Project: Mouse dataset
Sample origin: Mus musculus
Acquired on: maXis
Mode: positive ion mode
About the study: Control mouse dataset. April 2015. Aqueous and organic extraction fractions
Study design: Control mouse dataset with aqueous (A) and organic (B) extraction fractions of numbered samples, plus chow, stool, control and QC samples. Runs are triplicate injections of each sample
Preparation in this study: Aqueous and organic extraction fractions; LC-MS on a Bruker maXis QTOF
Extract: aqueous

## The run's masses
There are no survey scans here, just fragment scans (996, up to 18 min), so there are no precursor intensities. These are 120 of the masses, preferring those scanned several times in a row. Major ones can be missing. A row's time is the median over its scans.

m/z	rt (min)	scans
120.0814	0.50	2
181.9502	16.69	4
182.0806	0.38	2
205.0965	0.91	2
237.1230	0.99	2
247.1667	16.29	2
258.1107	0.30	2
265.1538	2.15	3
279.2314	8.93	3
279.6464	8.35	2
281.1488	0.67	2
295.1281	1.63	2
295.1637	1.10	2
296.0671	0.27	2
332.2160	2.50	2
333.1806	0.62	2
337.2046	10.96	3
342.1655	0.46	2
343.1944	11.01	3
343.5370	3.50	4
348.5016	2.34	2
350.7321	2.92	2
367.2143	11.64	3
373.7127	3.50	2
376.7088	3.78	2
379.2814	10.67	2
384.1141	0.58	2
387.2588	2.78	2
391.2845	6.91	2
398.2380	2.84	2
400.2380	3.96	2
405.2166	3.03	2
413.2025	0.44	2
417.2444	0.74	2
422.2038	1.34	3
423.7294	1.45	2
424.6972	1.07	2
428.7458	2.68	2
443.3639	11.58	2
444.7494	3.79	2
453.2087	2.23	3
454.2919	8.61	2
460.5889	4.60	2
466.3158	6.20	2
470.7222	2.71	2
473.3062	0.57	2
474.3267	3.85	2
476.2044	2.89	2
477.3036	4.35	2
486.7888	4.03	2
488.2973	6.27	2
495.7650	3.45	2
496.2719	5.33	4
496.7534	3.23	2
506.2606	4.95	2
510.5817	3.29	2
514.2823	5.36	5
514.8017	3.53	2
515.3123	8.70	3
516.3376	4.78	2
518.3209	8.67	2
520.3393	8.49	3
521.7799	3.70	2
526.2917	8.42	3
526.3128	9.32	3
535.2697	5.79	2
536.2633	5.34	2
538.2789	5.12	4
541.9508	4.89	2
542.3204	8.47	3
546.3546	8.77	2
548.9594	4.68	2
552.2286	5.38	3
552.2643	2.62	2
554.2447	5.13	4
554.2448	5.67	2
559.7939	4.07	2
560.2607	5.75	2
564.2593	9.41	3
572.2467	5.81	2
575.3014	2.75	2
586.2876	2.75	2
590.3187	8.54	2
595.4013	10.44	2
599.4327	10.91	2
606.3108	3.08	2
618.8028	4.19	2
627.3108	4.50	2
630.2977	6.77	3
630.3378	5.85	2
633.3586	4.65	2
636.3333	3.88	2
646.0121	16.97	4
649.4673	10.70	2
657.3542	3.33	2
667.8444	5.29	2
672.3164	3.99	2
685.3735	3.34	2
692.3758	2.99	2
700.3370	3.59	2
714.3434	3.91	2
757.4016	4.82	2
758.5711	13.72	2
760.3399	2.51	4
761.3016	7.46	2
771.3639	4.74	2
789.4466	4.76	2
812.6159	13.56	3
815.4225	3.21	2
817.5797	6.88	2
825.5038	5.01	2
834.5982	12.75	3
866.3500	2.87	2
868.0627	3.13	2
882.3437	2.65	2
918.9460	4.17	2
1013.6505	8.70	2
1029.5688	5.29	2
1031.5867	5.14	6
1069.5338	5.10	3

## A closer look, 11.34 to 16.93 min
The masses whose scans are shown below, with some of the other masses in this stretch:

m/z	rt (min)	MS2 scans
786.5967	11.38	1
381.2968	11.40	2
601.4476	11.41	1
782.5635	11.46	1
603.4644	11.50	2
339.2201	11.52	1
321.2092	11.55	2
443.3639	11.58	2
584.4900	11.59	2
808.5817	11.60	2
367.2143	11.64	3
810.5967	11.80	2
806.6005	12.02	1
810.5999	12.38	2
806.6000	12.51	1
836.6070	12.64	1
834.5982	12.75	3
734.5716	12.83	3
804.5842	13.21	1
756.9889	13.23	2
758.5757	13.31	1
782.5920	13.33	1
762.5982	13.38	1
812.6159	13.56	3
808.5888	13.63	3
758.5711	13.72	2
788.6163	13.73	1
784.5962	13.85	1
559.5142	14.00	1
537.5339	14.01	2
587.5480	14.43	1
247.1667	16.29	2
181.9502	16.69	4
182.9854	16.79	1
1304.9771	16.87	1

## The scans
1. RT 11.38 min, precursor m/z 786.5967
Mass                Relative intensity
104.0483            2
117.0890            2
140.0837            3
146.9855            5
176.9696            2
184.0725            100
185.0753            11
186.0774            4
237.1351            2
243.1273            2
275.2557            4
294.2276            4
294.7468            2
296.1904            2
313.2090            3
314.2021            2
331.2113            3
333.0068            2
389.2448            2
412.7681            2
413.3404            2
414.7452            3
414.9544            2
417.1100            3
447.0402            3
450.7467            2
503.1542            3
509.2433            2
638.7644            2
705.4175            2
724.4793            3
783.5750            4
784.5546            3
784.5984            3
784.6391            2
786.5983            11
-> Composition C44H85NO8P+; not identified further. Confidence 0.98.
Peak formulas, by exact mass: m/z 184.0725 C5H15NO4P+ | m/z 275.2557 C16H35O3+ | m/z 786.5983 C44H85NO8P+ (precursor)

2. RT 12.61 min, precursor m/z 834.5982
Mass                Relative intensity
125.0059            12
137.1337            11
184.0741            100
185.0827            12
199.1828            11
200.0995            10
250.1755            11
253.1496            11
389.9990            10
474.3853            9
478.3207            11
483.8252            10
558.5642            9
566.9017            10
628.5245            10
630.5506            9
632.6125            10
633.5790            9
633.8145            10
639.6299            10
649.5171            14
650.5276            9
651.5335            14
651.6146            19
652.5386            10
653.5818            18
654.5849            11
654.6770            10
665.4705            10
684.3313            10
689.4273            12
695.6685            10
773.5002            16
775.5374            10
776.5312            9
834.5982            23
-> Probably PC 40:6, C48H84NO8P, as [M+H]+. Confidence 0.76.
Peak formulas, by exact mass: m/z 185.0827 C12H11NO+• | m/z 478.3207 C28H47O4P+• | m/z 628.5245 C40H70NO4+ | m/z 632.6125 C45H78N+ | m/z 633.5790 C41H77O4+ | m/z 649.5171 C43H69O4+ | m/z 650.5276 C46H68NO+ | m/z 653.5818 C44H77O3+ | m/z 665.4705 C38H68NO6P+• | m/z 834.5982 C48H85NO8P+ (precursor)

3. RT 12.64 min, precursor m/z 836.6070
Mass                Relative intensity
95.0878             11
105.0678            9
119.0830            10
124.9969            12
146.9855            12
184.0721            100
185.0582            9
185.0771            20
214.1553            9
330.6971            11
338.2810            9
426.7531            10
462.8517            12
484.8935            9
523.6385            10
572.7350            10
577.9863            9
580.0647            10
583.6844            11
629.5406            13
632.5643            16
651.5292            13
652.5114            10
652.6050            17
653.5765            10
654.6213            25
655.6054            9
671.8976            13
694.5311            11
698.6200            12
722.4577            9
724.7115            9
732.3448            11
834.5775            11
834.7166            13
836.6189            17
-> Ion formula probably C48H85NO8P+. What was isolated is the M+2 isotope of that ion. Confidence 0.53.

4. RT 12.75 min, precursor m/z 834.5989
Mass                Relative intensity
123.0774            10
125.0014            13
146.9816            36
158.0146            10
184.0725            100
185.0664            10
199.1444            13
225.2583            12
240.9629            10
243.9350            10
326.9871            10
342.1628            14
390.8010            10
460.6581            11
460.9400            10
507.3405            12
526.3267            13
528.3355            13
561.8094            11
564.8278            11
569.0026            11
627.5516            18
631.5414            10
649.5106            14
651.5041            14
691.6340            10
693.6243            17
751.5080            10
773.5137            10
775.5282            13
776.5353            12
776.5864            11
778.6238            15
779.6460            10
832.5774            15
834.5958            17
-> Ion C48H85NO8P+, likely [M+H]+ of C48H84NO8P; structure open.

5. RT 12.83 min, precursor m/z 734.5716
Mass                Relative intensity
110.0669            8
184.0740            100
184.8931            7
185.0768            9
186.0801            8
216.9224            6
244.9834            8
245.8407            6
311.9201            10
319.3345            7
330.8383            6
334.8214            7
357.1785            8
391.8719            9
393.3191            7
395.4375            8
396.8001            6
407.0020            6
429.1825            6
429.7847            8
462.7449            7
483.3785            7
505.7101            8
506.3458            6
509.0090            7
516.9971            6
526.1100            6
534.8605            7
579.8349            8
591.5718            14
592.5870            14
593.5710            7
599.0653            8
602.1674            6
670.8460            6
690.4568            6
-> Ion formula probably C40H81NO8P+. Confidence 0.73.
Peak formulas, by exact mass: m/z 319.3345 C23H43+ | m/z 357.1785 C18H30O5P+ | m/z 483.3785 C25H56O6P+

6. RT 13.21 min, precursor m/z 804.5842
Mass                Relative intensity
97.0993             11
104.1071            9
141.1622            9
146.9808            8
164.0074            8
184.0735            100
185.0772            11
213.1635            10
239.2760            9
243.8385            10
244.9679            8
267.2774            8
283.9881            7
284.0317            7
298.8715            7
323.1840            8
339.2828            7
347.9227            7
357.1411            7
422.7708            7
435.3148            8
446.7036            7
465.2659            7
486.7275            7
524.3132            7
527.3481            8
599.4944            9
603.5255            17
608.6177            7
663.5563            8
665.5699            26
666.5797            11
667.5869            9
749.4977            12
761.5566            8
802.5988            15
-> Small ions: 141.1622 C10H21+, 104.1071 C5H14NO+.

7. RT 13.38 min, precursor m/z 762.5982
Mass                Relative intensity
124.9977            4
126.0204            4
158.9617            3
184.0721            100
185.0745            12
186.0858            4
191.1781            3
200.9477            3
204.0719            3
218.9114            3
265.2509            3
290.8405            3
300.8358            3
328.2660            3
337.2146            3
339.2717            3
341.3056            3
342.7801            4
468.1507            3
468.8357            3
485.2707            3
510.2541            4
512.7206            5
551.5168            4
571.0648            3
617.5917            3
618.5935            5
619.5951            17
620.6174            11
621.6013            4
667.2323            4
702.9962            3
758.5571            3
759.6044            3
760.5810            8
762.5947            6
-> Fragments are those of a phosphatidylcholine. Mass fits PC 34:0, C42H84NO8P, as [M+H]+. Sum composition; the individual chains are not resolved.
Peak formulas, by exact mass: m/z 184.0721 C5H15NO4P+ | m/z 551.5168 C39H67O+ | m/z 618.5935 C37H81NO3P+ | m/z 762.5947 C42H85NO8P+ (precursor)

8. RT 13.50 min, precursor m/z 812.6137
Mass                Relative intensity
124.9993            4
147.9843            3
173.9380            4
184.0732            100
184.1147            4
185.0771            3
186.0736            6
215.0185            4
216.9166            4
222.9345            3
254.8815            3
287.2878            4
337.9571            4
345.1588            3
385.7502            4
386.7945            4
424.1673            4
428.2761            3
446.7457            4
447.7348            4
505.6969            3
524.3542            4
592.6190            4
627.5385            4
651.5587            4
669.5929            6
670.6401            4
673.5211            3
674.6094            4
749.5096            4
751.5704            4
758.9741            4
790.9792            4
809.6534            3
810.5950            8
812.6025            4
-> Probably PC 38:3, C46H86NO8P, as [M+H]+. Confidence 0.90.
Peak formulas, by exact mass: m/z 184.0732 C5H15NO4P+ | m/z 669.5929 C41H82O4P+ | m/z 812.6025 C46H87NO8P+ (precursor)

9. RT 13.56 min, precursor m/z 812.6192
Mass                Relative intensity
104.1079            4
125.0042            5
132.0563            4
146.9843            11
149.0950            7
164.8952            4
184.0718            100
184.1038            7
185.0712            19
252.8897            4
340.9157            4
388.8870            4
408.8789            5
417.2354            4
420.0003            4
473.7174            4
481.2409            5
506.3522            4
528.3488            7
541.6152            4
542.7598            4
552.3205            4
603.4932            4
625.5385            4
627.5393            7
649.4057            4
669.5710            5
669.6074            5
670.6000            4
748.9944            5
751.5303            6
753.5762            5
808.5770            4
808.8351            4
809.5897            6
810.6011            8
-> Probably PC 38:3, C46H86NO8P, as [M+H]+. This scan alone may not settle the call. Confidence 0.81.
Peak formulas, by exact mass: m/z 146.9843 C4H4O4P+ | m/z 149.0950 C10H13O+ | m/z 184.0718 C5H15NO4P+ | m/z 417.2354 C21H38O6P+ | m/z 753.5762 C44H82O7P+ (loss of C2H5NO)

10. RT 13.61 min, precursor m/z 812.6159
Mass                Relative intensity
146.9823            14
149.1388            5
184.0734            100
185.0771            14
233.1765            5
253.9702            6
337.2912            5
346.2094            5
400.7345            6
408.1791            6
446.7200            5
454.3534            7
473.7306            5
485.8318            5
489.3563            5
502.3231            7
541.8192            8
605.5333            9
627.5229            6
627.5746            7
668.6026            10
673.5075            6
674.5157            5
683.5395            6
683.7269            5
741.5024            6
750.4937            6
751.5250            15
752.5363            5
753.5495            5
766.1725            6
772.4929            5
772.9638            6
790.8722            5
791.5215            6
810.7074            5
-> Composition C46H87NO8P+; not identified further.

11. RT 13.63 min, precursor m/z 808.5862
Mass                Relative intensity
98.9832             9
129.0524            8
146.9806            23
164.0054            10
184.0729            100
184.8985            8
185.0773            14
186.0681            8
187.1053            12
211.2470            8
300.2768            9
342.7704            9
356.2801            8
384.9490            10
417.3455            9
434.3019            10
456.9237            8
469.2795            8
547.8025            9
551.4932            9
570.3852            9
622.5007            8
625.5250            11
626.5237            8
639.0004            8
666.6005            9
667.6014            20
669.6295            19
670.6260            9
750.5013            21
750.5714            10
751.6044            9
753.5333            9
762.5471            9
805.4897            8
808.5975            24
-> Ion formula probably C46H83NO8P+. Confidence 0.56.
Peak formulas, by exact mass: m/z 98.9832 H4O4P+ | m/z 184.0729 C5H15NO4P+ | m/z 417.3455 C24H50O3P+ | m/z 666.6005 C41H80NO5+ | m/z 667.6014 C45H79O3+ | m/z 750.5013 C42H73NO8P+ (loss of C4H10) | m/z 750.5714 C44H81NO6P+ (loss of C2H2O2)

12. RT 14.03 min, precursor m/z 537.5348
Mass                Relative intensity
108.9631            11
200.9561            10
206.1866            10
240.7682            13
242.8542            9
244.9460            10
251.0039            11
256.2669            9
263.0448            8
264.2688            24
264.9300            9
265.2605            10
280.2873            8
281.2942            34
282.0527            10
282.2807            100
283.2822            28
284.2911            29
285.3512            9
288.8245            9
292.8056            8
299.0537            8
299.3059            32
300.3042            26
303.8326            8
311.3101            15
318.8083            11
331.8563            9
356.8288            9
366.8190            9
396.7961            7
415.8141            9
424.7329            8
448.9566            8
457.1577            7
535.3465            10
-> Ion formula probably C34H69N2O2+.

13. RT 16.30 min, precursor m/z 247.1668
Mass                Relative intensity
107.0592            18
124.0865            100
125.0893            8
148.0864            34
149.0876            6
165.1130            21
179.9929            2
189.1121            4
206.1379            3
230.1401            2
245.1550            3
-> Ion formula probably C12H19N6+. Confidence 0.74.
Peak formulas, by exact mass: m/z 107.0592 C6H7N2+ | m/z 124.0865 C6H10N3+ | m/z 148.0864 C8H10N3+ (loss of C4H9N3) | m/z 165.1130 C8H13N4+ (loss of C4H6N2) | m/z 189.1121 C10H13N4+ (loss of C2H6N2)

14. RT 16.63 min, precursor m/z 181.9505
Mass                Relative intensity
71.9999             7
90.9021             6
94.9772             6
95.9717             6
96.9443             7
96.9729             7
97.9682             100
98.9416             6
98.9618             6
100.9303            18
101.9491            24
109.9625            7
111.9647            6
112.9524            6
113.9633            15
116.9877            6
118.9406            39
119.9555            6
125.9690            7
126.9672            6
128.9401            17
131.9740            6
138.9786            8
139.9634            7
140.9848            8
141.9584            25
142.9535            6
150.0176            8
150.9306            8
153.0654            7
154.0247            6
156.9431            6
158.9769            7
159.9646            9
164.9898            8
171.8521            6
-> Reads as inorganic or metal-containing ion. Confidence 0.65.

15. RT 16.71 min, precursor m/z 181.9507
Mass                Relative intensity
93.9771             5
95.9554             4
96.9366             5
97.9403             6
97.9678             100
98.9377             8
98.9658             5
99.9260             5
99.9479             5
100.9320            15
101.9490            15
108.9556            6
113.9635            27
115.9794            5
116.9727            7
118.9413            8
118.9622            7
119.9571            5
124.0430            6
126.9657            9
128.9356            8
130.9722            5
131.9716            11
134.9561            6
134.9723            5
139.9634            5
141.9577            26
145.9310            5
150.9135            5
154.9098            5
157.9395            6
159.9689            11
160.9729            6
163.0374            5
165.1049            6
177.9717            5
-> Reads as inorganic or metal-containing ion. Confidence 0.80.

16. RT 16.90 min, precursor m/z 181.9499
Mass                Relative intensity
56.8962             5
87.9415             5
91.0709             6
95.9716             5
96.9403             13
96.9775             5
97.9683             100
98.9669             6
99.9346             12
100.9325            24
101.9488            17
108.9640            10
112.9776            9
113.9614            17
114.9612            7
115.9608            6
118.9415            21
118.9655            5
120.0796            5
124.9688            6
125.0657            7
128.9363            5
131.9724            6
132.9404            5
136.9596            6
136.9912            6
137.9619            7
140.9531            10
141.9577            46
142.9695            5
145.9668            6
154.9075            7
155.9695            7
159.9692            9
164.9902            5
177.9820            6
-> Reads as inorganic or metal-containing ion. Confidence 0.80.

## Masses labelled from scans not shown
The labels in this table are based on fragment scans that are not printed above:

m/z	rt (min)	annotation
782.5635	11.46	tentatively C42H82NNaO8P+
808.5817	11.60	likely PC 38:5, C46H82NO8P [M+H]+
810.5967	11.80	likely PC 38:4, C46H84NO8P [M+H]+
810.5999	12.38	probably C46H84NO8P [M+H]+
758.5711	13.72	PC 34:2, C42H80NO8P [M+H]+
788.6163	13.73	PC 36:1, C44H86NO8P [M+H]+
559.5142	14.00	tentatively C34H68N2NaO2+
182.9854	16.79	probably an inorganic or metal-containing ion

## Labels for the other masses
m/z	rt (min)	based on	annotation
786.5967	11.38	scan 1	C44H85NO8P+
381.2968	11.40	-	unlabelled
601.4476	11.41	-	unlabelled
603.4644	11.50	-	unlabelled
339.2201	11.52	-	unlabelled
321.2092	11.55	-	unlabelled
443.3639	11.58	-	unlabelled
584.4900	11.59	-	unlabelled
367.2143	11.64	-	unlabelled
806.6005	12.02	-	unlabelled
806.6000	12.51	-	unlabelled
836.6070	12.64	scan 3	perhaps an isotope peak of C48H85NO8P+
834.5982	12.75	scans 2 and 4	likely PC 40:6, C48H84NO8P [M+H]+
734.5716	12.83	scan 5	tentatively C40H81NO8P+
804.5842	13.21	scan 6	unlabelled
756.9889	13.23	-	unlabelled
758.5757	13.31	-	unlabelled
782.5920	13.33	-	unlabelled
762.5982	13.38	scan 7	PC 34:0, C42H84NO8P [M+H]+
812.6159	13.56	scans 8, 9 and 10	likely PC 38:3, C46H86NO8P [M+H]+
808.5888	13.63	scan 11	tentatively C46H83NO8P+
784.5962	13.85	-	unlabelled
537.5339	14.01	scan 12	tentatively C34H69N2O2+
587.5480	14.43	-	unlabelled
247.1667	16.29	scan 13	tentatively C12H19N6+
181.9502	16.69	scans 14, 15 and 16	probably an inorganic or metal-containing ion
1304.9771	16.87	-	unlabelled